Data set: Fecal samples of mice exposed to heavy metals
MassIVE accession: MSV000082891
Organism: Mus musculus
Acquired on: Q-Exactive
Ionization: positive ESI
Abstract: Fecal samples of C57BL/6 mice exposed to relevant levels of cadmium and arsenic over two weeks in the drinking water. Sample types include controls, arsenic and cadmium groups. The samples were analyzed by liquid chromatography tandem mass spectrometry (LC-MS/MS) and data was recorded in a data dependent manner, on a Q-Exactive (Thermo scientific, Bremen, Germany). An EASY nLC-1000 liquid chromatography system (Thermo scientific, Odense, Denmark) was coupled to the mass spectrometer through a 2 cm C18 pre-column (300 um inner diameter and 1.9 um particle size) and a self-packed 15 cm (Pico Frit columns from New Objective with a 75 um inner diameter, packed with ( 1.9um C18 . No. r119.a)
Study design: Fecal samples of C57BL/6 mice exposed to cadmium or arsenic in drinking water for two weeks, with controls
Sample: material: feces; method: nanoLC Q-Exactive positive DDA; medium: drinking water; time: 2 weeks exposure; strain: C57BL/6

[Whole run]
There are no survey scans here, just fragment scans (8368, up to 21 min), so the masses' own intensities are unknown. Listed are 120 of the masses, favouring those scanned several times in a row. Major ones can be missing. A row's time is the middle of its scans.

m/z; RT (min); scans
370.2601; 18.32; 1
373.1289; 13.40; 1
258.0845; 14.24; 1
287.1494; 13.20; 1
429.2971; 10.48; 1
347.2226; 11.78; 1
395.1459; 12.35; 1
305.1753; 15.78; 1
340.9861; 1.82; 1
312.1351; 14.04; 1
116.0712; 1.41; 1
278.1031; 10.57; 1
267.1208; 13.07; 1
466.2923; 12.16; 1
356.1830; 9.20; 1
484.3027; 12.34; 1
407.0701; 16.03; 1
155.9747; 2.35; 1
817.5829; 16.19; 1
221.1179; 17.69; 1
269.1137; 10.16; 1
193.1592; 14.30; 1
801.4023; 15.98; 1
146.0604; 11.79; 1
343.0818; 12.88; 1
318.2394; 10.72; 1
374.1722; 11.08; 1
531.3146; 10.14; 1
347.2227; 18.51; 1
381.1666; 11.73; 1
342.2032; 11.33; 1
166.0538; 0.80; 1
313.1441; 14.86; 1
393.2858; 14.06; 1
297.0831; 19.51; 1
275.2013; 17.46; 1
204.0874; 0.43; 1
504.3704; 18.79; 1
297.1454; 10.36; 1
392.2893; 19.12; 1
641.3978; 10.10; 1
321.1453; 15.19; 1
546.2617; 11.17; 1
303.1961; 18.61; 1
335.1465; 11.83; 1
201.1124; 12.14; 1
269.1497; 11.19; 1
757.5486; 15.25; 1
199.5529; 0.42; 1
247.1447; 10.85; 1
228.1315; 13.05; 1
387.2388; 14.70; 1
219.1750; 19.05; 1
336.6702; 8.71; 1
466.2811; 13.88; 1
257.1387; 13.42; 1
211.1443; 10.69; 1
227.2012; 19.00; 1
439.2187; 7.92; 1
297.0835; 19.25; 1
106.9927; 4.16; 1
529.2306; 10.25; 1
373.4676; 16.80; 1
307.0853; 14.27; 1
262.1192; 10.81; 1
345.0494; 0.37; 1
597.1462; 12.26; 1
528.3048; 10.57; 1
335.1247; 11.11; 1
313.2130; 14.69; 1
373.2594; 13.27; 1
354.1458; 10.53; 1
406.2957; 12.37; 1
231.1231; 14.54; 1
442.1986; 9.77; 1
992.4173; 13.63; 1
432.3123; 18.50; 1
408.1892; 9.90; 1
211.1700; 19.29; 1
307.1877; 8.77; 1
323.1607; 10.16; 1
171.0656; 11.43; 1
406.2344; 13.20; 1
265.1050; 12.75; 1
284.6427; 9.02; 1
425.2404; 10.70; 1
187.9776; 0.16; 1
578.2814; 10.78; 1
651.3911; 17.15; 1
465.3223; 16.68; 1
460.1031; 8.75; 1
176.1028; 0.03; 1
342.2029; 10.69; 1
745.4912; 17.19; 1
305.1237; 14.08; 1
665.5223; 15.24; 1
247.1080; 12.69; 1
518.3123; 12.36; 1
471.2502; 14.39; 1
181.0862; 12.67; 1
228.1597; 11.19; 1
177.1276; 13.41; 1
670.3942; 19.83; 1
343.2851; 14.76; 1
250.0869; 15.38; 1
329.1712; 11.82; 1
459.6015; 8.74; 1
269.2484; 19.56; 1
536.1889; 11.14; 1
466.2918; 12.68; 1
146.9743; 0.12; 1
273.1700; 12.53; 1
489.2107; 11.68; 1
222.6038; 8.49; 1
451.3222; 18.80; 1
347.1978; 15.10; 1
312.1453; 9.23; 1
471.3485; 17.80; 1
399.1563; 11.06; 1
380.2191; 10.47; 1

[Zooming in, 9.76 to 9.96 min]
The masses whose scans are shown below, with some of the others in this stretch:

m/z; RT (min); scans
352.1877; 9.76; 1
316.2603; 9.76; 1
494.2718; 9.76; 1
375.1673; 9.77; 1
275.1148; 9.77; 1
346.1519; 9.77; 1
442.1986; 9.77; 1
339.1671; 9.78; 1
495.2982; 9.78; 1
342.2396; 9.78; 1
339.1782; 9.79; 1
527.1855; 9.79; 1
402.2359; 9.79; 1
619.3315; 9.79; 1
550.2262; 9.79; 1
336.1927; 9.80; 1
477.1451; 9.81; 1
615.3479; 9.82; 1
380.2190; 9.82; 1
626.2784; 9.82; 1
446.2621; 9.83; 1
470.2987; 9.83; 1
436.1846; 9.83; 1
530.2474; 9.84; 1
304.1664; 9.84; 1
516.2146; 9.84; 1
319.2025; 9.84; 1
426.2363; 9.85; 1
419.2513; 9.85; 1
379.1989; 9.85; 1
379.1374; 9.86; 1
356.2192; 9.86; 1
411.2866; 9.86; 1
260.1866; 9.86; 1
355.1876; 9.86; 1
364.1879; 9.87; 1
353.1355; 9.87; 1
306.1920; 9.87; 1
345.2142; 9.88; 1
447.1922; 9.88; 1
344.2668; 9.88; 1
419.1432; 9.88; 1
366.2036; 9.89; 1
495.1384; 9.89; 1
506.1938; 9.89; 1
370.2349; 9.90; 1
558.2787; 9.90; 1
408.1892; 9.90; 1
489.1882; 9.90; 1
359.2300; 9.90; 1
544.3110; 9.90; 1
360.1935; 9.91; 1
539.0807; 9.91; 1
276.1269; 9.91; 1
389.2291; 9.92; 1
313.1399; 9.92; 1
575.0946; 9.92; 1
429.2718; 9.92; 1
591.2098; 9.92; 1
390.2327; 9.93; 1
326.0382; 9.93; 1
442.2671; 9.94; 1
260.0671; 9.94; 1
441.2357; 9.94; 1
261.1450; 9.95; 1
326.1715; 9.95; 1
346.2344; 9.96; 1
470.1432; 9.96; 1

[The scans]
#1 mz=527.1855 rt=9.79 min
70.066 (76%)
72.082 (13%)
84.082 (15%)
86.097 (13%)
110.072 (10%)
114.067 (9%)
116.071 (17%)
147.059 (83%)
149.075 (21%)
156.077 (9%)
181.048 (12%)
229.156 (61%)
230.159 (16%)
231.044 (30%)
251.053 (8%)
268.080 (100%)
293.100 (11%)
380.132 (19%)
Ion C19H35N4O9S2+, likely [M+H]+ of C19H34N4O9S2; structure open. Confidence 0.77.
Fragment ions: 380.132 C14H26N3O5S2+; 229.156 C11H21N2O3+; 181.048 C5H13N2OS2+; 156.077 C6H10N3O2+; 149.075 C5H13N2OS+; 147.059 C5H11N2OS+; 116.071 C5H10NO2+; 114.067 C4H8N3O+; 110.072 C5H8N3+; 86.097 C5H12N+; 84.082 C5H10N+; 72.082 C4H10N+; 70.066 C4H8N+
Ranked candidates for C19H34N4O9S2 [M+H]+: CC(C)(CO)C(O)C(=O)NCCC(=O)NCCSSCC(NC(=O)CCC(N)C(=O)O)C(=O)O (in silico) 0.13; other 0.87

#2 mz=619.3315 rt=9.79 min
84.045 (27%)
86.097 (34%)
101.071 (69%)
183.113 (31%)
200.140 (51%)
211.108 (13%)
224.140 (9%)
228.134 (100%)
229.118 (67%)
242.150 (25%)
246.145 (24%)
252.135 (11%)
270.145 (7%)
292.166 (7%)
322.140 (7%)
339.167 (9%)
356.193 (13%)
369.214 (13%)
Tentative composition C26H47N6O11+. Another ion of the same compound would help confirm this. Confidence 0.69.
Fragment ions: 292.166 C15H22N3O3+; 270.145 C12H20N3O4+; 229.118 C8H15N5O3+•; 228.134 C8H16N6O2+•; 224.140 C11H18N3O2+; 211.108 C10H15N2O3+; 200.140 C9H18N3O2+; 183.113 C9H15N2O2+; 101.071 C4H9N2O+; 86.097 C5H12N+; 84.045 C4H6NO+

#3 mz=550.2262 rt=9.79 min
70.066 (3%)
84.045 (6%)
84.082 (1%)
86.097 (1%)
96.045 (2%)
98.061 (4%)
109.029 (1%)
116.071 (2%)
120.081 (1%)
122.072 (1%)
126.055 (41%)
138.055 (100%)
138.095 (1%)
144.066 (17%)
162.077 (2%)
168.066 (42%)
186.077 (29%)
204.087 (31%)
Ion formula C22H36N3O13+; adduct and structure open. Confidence 1.00.
Fragment ions: 204.087 C8H14NO5+; 186.077 C8H12NO4+; 168.066 C8H10NO3+; 144.066 C6H10NO3+; 138.055 C7H8NO2+; 126.055 C6H8NO2+; 84.045 C4H6NO+

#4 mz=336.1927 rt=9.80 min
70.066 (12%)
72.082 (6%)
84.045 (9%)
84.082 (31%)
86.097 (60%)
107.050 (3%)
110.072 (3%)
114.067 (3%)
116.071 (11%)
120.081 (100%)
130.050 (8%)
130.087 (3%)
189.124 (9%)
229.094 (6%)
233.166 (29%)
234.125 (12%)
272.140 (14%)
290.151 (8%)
Tentatively Phe-Leu-Gly, CC(C)CC(NC(=O)C(N)Cc1ccccc1)C(=O)NCC(=O)O or a related isomer (C17H25N3O4, [M+H]+). Confidence 0.52.
Fragment ions: 290.151 C15H20N3O3+; 272.140 C15H18N3O2+; 234.125 C12H16N3O2+; 233.166 C14H21N2O+; 189.124 C8H17N2O3+; 130.050 C5H8NO3+; 120.081 C8H10N+; 116.071 C5H10NO2+; 86.097 C5H12N+; 84.082 C5H10N+; 84.045 C4H6NO+; 72.082 C4H10N+; 70.066 C4H8N+

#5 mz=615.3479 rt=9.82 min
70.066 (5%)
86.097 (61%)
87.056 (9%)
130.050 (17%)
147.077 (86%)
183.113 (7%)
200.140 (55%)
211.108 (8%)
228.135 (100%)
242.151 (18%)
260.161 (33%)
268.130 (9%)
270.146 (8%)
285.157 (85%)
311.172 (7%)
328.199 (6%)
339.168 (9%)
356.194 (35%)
Ion C26H47N8O9+, likely [M+H]+ of C26H46N8O9; structure open. Confidence 0.99.
Fragment ions: 270.146 C12H20N3O4+; 268.130 C12H18N3O4+; 260.161 C11H22N3O4+; 242.151 C11H20N3O3+; 228.135 C10H18N3O3+; 211.108 C10H15N2O3+; 200.140 C9H18N3O2+; 183.113 C9H15N2O2+; 147.077 C5H11N2O3+; 130.050 C5H8NO3+; 87.056 C3H7N2O+; 86.097 C5H12N+; 70.066 C4H8N+

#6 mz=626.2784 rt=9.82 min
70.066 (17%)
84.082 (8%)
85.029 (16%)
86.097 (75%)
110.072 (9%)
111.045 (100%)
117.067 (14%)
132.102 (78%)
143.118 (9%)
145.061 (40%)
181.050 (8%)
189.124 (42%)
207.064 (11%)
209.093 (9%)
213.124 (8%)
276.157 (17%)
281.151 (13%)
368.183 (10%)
Small ions: 145.061 C5H9N2O3+, 132.102 C6H14NO2+, 117.067 C4H9N2O2+, 111.045 C6H7O2+, 110.072 C5H8N3+, 86.097 C5H12N+, 85.029 C4H5O2+, 84.082 C5H10N+, 70.066 C4H8N+. Candidate ion formulas, none certain: C25H44N3O15+, score 0.14. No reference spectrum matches.

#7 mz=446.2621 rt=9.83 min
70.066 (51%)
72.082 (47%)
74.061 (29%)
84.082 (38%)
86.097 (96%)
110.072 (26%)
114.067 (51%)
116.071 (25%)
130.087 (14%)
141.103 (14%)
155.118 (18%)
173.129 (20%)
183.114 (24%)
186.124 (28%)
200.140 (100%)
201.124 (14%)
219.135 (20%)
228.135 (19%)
Ion C19H36N5O7+, likely [M+H]+ of C19H35N5O7; structure open. Confidence 0.88.
Fragment ions: 228.135 C10H18N3O3+; 219.135 C9H19N2O4+; 201.124 C9H17N2O3+; 200.140 C9H18N3O2+; 186.124 C8H16N3O2+; 183.114 C9H15N2O2+; 173.129 C8H17N2O2+; 155.118 C8H15N2O+; 141.103 C7H13N2O+; 130.087 C6H12NO2+; 116.071 C5H10NO2+; 114.067 C4H8N3O+; 110.072 C5H8N3+; 86.097 C5H12N+; 84.082 C5H10N+; 74.061 C3H8NO+; 72.082 C4H10N+; 70.066 C4H8N+

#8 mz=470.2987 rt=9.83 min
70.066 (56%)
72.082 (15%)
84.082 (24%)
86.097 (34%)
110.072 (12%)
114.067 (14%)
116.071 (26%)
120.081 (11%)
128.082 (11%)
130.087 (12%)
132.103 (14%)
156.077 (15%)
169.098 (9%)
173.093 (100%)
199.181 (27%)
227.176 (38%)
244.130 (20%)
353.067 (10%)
Tentative composition C22H40N5O6+. Another ion of the same compound would help confirm this. Confidence 0.70.
Fragment ions: 244.130 C10H18N3O4+; 227.176 C12H23N2O2+; 199.181 C11H23N2O+; 173.093 C7H13N2O3+; 169.098 C8H13N2O2+; 156.077 C6H10N3O2+; 132.103 C6H14NO2+; 130.087 C6H12NO2+; 128.082 C5H10N3O+; 120.081 C8H10N+; 116.071 C5H10NO2+; 114.067 C4H8N3O+; 110.072 C5H8N3+; 86.097 C5H12N+; 84.082 C5H10N+; 72.082 C4H10N+; 70.066 C4H8N+

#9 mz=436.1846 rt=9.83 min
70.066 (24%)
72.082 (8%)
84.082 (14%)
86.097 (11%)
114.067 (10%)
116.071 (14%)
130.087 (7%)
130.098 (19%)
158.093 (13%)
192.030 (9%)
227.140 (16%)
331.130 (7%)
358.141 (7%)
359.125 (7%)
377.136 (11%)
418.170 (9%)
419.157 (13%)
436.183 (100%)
Tentative composition C19H26N5O7+. Confidence 0.57.
Fragment ions: 436.183 precursor; 419.157 C19H23N4O7+; 377.136 C18H21N2O7+; 358.141 C18H20N3O5+; 331.130 C17H19N2O5+; 227.140 C11H19N2O3+; 192.030 C9H6NO4+; 158.093 C6H12N3O2+; 130.098 C5H12N3O+; 130.087 C6H12NO2+; 116.071 C5H10NO2+; 114.067 C4H8N3O+; 86.097 C5H12N+; 84.082 C5H10N+; 72.082 C4H10N+; 70.066 C4H8N+

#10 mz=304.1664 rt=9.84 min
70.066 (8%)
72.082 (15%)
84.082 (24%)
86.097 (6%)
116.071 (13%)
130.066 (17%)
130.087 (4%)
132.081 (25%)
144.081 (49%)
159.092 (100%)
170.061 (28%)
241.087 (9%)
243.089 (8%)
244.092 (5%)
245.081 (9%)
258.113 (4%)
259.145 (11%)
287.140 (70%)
Likely tryptophylvaline, CC(C)C(NC(=O)C(N)Cc1c[nH]c2ccccc12)C(=O)O or a close isomer (C16H21N3O3, [M+H]+). Confidence 0.73. Class: Carboxylic acids and derivatives.
Fragment ions: 287.140 C16H19N2O3+; 259.145 C15H19N2O2+; 258.113 C15H16NO3+; 170.061 C11H8NO+; 159.092 C10H11N2+; 144.081 C10H10N+; 132.081 C9H10N+; 130.087 C6H12NO2+; 130.066 C9H8N+; 116.071 C5H10NO2+; 86.097 C5H12N+; 84.082 C5H10N+; 72.082 C4H10N+; 70.066 C4H8N+

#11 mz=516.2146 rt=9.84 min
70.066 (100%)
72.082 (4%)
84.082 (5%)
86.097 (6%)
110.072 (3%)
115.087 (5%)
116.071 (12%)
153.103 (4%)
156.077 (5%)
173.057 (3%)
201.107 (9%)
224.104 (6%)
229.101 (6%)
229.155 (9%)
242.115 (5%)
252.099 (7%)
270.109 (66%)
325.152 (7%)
Ion C21H34N5O8S+, likely [M+H]+ of C21H33N5O8S; structure open. Confidence 0.95.
Fragment ions: 325.152 C14H21N4O5+; 270.109 C11H16N3O5+; 252.099 C11H14N3O4+; 242.115 C10H16N3O4+; 229.155 C11H21N2O3+; 224.104 C10H14N3O3+; 201.107 C9H17N2OS+; 156.077 C6H10N3O2+; 153.103 C8H13N2O+; 116.071 C5H10NO2+; 115.087 C5H11N2O+; 86.097 C5H12N+; 84.082 C5H10N+; 72.082 C4H10N+; 70.066 C4H8N+

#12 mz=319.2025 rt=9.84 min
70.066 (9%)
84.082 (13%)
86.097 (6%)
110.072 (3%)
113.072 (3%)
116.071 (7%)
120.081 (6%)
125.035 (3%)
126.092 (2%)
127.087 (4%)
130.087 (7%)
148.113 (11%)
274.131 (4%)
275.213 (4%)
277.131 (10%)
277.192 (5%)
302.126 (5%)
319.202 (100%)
Losses from the precursor: C2H2O to 277.192, CO2 to 275.213. Small ions: 148.113 C10H14N+, 125.035 C5H5N2O2+, 120.081 C8H10N+, 116.071 C5H10NO2+, 113.072 C5H9N2O+, 110.072 C5H8N3+, 86.097 C5H12N+, 84.082 C5H10N+, 70.066 C4H8N+. No confident formula. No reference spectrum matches.

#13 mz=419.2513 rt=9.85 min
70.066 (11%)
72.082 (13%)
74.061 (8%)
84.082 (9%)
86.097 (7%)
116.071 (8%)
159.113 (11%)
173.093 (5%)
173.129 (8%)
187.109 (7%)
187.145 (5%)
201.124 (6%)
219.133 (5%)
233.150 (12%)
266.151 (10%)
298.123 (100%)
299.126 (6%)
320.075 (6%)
Small ions: 116.071 C5H10NO2+, 86.097 C5H12N+, 84.082 C5H10N+, 74.061 C3H8NO+, 72.082 C4H10N+, 70.066 C4H8N+. No confident formula. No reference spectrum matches.

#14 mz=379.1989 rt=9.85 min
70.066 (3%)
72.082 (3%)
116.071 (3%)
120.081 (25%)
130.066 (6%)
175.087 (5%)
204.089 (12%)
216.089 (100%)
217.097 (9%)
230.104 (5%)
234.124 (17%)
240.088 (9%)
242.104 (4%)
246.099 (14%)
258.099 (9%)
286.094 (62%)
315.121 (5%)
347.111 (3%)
Ion C18H27N4O5+, likely [M+H]+ of C18H26N4O5; structure open. A better scan would help confirm this. Confidence 0.77.
Fragment ions: 240.088 C11H14NO5+; 234.124 C12H16N3O2+; 230.104 C10H16NO5+; 217.097 C12H13N2O2+; 216.089 C9H14NO5+; 204.089 C8H14NO5+; 175.087 C10H11N2O+; 130.066 C9H8N+; 120.081 C8H10N+
Ranked candidates for C18H26N4O5 [M+H]+: CC(C)C(NC(=O)CN)C(=O)NCC(=O)NC(Cc1ccccc1)C(=O)O (in silico) 0.15; other 0.85

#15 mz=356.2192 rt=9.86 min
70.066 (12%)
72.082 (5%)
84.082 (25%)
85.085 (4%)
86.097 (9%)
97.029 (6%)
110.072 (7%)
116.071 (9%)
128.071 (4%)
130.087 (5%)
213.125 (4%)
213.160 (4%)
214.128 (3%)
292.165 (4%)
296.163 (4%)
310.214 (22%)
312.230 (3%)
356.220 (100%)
Tentative composition C17H30N3O5+. Confidence 0.61.
Fragment ions: 356.220 precursor; 312.230 C16H30N3O3+; 310.214 C16H28N3O3+; 296.163 C14H22N3O4+; 213.160 C11H21N2O2+; 213.125 C10H17N2O3+; 130.087 C6H12NO2+; 128.071 C6H10NO2+; 116.071 C5H10NO2+; 110.072 C5H8N3+; 97.029 C5H5O2+; 86.097 C5H12N+; 84.082 C5H10N+; 72.082 C4H10N+; 70.066 C4H8N+

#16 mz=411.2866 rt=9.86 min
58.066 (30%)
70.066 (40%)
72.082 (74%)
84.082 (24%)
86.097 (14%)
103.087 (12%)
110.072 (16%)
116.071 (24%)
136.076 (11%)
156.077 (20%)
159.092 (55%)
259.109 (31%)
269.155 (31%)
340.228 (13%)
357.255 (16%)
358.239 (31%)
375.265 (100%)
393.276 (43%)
Ion C22H39N2O5+, likely [M+H]+ of C22H38N2O5; structure open. Confidence 0.77.
Fragment ions: 393.276 C22H37N2O4+; 375.265 C22H35N2O3+; 358.239 C22H32NO3+; 357.255 C22H33N2O2+; 340.228 C22H30NO2+; 159.092 C10H11N2+; 136.076 C8H10NO+; 116.071 C5H10NO2+; 103.087 C4H11N2O+; 86.097 C5H12N+; 84.082 C5H10N+; 72.082 C4H10N+; 70.066 C4H8N+; 58.066 C3H8N+

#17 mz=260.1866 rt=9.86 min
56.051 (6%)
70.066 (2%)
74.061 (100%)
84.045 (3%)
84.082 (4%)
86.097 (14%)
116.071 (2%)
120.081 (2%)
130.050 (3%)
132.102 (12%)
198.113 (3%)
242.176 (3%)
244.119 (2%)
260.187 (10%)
Ion formula C13H26NO4+; adduct and structure open. Confidence 1.00. Class: Carboxylic acids and derivatives.
Fragment ions: 260.187 precursor; 132.102 C6H14NO2+; 86.097 C5H12N+; 84.082 C5H10N+; 74.061 C3H8NO+; 56.051 C3H6N+

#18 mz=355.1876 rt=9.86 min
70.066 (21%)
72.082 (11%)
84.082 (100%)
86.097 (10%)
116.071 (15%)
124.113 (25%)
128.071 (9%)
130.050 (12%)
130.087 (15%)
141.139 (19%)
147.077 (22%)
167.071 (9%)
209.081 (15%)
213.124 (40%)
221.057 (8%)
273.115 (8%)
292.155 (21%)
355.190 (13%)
Tentative composition C17H27N2O6+. Confidence 0.67.
Fragment ions: 355.190 precursor; 292.155 C16H22NO4+; 273.115 C16H17O4+; 213.124 C10H17N2O3+; 209.081 C11H13O4+; 167.071 C9H11O3+; 147.077 C5H11N2O3+; 141.139 C8H17N2+; 130.087 C6H12NO2+; 130.050 C5H8NO3+; 128.071 C6H10NO2+; 124.113 C8H14N+; 116.071 C5H10NO2+; 86.097 C5H12N+; 84.082 C5H10N+; 72.082 C4H10N+; 70.066 C4H8N+

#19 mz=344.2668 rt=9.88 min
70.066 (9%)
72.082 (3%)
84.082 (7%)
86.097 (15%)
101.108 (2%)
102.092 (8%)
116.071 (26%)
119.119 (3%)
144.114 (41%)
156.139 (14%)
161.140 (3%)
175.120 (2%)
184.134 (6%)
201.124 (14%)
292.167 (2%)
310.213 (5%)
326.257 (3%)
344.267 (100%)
Ion C16H34N5O3+, likely [M+H]+ of C16H33N5O3; structure open. Confidence 0.84. Class: Carboxylic acids and derivatives.
Fragment ions: 344.267 precursor; 326.257 C16H32N5O2+; 201.124 C9H17N2O3+; 184.134 C10H18NO2+; 175.120 C6H15N4O2+; 161.140 C6H17N4O+; 156.139 C9H18NO+; 144.114 C6H14N3O+; 119.119 C5H15N2O+; 116.071 C5H10NO2+; 102.092 C5H12NO+; 101.108 C5H13N2+; 86.097 C5H12N+; 84.082 C5H10N+; 72.082 C4H10N+; 70.066 C4H8N+
Ranked candidates for C16H33N5O3 [M+H]+: CC(C)CC(=O)NC(C(=O)NC(CO)CCCNC(=N)N)C(C)C (in silico) 0.12; CCCC(=O)NC(CC(C)C)C(=O)NC(CO)CCCNC(=N)N (in silico) 0.03; CCCC(=O)NC(C(=O)NC(CO)CCCNC(=N)N)C(C)CC (in silico) 0.03; other 0.82

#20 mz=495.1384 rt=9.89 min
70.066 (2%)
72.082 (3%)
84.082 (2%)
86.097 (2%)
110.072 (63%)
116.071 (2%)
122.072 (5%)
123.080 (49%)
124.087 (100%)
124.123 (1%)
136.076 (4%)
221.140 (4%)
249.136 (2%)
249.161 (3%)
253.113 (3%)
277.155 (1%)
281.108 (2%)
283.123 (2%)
Small ions: 124.087 C6H10N3+, 122.072 C6H8N3+, 110.072 C5H8N3+. No confident formula. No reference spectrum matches.

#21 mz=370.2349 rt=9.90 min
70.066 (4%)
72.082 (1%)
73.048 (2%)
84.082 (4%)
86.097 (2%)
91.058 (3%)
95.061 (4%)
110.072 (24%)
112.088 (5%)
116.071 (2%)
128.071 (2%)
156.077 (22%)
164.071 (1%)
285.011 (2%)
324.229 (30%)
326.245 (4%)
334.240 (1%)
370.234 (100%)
Tentative composition C18H32N3O5+. Confidence 0.84. Class: Carboxylic acids and derivatives.
Fragment ions: 370.234 precursor; 326.245 C17H32N3O3+; 324.229 C17H30N3O3+; 156.077 C6H10N3O2+; 128.071 C6H10NO2+; 116.071 C5H10NO2+; 112.088 C5H10N3+; 110.072 C5H8N3+; 95.061 C5H7N2+; 86.097 C5H12N+; 84.082 C5H10N+; 70.066 C4H8N+

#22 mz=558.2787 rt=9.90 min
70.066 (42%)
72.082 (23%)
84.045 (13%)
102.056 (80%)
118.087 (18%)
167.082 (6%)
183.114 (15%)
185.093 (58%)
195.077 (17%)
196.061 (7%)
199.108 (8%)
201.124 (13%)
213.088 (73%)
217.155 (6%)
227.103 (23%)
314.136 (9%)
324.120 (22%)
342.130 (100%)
Ion C24H40N5O10+, likely [M+H]+ of C24H39N5O10; structure open. Confidence 1.00. Class: Polypeptides.
Fragment ions: 342.130 C14H20N3O7+; 324.120 C14H18N3O6+; 314.136 C13H20N3O6+; 227.103 C10H15N2O4+; 217.155 C10H21N2O3+; 213.088 C9H13N2O4+; 201.124 C9H17N2O3+; 199.108 C9H15N2O3+; 196.061 C9H10NO4+; 195.077 C9H11N2O3+; 185.093 C8H13N2O3+; 183.114 C9H15N2O2+; 167.082 C8H11N2O2+; 118.087 C5H12NO2+; 102.056 C4H8NO2+; 84.045 C4H6NO+; 72.082 C4H10N+; 70.066 C4H8N+
Ranked candidates for C24H39N5O10 [M+H]+: CC(C)C(NC(=O)C(NC(=O)C(CCC(=O)O)NC(=O)C1CCCN1C(=O)C(N)CC(=O)O)C(C)C)C(=O)O (in silico) 0.17; other 0.83

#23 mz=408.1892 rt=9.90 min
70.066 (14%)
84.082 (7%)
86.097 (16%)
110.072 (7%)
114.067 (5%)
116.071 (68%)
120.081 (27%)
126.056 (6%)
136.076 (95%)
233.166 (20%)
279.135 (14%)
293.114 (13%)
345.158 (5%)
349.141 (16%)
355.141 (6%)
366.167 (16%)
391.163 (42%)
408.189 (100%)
Tentative composition C18H26N5O6+. Confidence 0.73.
Fragment ions: 408.189 precursor; 391.163 C18H23N4O6+; 366.167 C17H24N3O6+; 355.141 C18H19N4O4+; 349.141 C17H21N2O6+; 345.158 C17H21N4O4+; 293.114 C14H17N2O5+; 279.135 C14H19N2O4+; 233.166 C14H21N2O+; 136.076 C8H10NO+; 126.056 C6H8NO2+; 120.081 C8H10N+; 116.071 C5H10NO2+; 114.067 C4H8N3O+; 110.072 C5H8N3+; 86.097 C5H12N+; 84.082 C5H10N+; 70.066 C4H8N+

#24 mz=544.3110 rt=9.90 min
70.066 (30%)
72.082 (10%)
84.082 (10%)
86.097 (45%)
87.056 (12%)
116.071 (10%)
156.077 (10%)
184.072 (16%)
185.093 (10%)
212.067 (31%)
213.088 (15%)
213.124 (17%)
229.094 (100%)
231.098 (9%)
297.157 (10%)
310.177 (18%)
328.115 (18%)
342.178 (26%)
Ion C23H42N7O8+, likely [M+H]+ of C23H41N7O8; structure open. Confidence 0.98.
Fragment ions: 342.178 C14H24N5O5+; 328.115 C13H18N3O7+; 310.177 C15H24N3O4+; 213.124 C10H17N2O3+; 213.088 C9H13N2O4+; 212.067 C8H10N3O4+; 185.093 C8H13N2O3+; 156.077 C6H10N3O2+; 116.071 C5H10NO2+; 87.056 C3H7N2O+; 86.097 C5H12N+; 84.082 C5H10N+; 72.082 C4H10N+; 70.066 C4H8N+

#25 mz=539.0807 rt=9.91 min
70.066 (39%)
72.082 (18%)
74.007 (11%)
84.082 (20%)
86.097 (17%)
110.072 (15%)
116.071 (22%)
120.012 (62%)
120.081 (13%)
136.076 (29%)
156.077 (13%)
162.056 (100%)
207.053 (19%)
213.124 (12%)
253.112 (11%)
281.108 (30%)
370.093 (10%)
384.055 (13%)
Small ions: 156.077 C6H10N3O2+, 120.081 C8H10N+, 116.071 C5H10NO2+, 86.097 C5H12N+, 84.082 C5H10N+, 72.082 C4H10N+, 70.066 C4H8N+. No confident formula. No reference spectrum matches.

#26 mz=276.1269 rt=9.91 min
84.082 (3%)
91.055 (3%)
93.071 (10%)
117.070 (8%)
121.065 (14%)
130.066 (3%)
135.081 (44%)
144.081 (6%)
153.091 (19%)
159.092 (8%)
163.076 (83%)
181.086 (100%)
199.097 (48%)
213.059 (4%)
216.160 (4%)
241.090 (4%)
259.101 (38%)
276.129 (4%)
Ion formula C12H22NO4S+; adduct and structure open. Confidence 0.99.
Fragment ions: 276.129 precursor; 259.101 C12H19O4S+; 213.059 C10H13O3S+; 199.097 C10H15O4+; 181.086 C10H13O3+; 163.076 C10H11O2+; 153.091 C9H13O2+; 135.081 C9H11O+; 121.065 C8H9O+; 117.070 C9H9+; 93.071 C7H9+

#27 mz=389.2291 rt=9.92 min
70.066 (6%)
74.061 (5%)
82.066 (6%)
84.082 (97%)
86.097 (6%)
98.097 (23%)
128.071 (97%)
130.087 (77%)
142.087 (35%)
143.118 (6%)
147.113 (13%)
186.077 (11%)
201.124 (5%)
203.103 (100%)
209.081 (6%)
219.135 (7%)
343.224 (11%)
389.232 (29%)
Ion C18H33N2O7+, likely [M+H]+ of C18H32N2O7; structure open. Confidence 0.94. Class: Carboxylic acids and derivatives.
Fragment ions: 389.232 precursor; 343.224 C17H31N2O5+; 219.135 C9H19N2O4+; 209.081 C11H13O4+; 203.103 C8H15N2O4+; 201.124 C9H17N2O3+; 186.077 C8H12NO4+; 147.113 C6H15N2O2+; 143.118 C7H15N2O+; 142.087 C7H12NO2+; 130.087 C6H12NO2+; 128.071 C6H10NO2+; 98.097 C6H12N+; 86.097 C5H12N+; 84.082 C5H10N+; 82.066 C5H8N+; 74.061 C3H8NO+; 70.066 C4H8N+

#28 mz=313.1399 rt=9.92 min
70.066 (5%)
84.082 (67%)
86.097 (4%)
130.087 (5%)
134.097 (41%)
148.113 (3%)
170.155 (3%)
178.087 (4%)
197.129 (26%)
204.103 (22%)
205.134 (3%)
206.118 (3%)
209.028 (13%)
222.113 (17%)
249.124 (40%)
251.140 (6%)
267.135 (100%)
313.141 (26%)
Tentative composition C14H21N2O6+. Confidence 0.58.
Fragment ions: 313.141 precursor; 267.135 C13H19N2O4+; 251.140 C13H19N2O3+; 249.124 C13H17N2O3+; 222.113 C12H16NO3+; 204.103 C12H14NO2+; 197.129 C10H17N2O2+; 134.097 C9H12N+; 130.087 C6H12NO2+; 84.082 C5H10N+; 70.066 C4H8N+
Ranked candidates for C14H17NO6 [M+NH4]+: 2-[[(1R)-1-carboxy-2-phenylethyl]amino]pentanedioic acid, O=C(O)CCC(NC(Cc1ccccc1)C(=O)O)C(=O)O 0.12; other 0.88

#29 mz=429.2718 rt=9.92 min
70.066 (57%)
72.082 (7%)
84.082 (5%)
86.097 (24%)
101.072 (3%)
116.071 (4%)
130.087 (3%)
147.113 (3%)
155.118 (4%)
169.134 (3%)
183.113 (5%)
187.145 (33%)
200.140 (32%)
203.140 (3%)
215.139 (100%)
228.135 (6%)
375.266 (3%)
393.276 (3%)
Ion formula C20H37N4O6+; adduct and structure open. Confidence 1.00.
Fragment ions: 228.135 C10H18N3O3+; 215.139 C10H19N2O3+; 200.140 C9H18N3O2+; 187.145 C9H19N2O2+; 183.113 C9H15N2O2+; 116.071 C5H10NO2+; 86.097 C5H12N+; 84.082 C5H10N+; 72.082 C4H10N+; 70.066 C4H8N+

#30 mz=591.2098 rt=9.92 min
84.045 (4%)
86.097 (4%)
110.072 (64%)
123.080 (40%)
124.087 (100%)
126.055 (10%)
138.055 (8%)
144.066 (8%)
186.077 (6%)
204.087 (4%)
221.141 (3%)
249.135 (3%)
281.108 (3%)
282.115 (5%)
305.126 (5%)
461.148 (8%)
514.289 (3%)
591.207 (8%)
Small ions: 144.066 C6H10NO3+, 124.087 C6H10N3+, 110.072 C5H8N3+. No confident formula. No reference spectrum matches.

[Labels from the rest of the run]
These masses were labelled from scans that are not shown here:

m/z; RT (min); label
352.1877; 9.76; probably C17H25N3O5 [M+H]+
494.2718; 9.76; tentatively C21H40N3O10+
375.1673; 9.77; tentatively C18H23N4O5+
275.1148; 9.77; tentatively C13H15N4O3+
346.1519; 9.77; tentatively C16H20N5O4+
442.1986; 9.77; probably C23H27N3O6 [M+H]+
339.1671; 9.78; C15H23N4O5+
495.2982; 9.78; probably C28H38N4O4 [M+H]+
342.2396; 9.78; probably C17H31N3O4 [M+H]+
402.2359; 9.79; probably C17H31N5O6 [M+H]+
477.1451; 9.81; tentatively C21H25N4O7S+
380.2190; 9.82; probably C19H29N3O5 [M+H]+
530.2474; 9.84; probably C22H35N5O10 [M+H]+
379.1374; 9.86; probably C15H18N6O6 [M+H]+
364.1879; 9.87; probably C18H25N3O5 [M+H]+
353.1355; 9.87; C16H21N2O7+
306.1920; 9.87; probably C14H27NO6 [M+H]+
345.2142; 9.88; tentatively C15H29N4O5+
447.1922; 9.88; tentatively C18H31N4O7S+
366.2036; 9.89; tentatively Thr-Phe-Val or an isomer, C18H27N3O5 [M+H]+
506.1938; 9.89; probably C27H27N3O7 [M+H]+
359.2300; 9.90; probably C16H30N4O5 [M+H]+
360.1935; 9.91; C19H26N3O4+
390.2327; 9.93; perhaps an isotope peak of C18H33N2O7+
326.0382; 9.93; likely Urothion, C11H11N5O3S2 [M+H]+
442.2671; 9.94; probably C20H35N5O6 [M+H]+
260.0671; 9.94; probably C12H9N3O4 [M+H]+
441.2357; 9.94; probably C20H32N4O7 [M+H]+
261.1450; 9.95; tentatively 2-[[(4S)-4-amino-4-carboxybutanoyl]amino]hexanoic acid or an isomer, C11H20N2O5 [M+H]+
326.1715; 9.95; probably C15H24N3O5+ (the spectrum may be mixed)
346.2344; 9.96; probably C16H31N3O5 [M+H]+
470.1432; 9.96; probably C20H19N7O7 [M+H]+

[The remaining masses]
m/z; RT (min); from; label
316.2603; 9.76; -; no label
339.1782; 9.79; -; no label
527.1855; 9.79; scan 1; probably C19H34N4O9S2 [M+H]+
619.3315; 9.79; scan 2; tentatively C26H47N6O11+
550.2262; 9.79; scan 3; C22H36N3O13+
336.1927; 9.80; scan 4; tentatively Phe-Leu-Gly or an isomer, C17H25N3O4 [M+H]+
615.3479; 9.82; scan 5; probably C26H46N8O9 [M+H]+
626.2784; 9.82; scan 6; no label
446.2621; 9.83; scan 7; probably C19H35N5O7 [M+H]+
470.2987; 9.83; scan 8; tentatively C22H40N5O6+
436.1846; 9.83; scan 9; tentatively C19H26N5O7+
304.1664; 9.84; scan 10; likely tryptophylvaline or an isomer, C16H21N3O3 [M+H]+
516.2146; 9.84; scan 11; probably C21H33N5O8S [M+H]+
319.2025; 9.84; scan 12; no label
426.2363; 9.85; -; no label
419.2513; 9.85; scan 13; no label
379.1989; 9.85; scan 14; probably C18H26N4O5 [M+H]+
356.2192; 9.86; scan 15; tentatively C17H30N3O5+
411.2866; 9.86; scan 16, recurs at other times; probably C22H38N2O5 [M+H]+ (perhaps background, or a peak's tail)
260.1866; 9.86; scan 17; C13H26NO4+
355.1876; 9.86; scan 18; tentatively C17H27N2O6+
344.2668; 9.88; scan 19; probably C16H33N5O3 [M+H]+
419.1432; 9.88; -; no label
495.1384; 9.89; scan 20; no label
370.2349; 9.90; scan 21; tentatively C18H32N3O5+
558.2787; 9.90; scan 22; probably C24H39N5O10 [M+H]+
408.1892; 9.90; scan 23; tentatively C18H26N5O6+
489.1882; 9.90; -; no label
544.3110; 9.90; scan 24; probably C23H41N7O8 [M+H]+
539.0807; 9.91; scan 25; no label
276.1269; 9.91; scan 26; C12H22NO4S+
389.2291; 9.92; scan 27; probably C18H32N2O7 [M+H]+
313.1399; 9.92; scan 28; tentatively C14H21N2O6+
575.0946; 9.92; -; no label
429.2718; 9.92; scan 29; C20H37N4O6+
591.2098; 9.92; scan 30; no label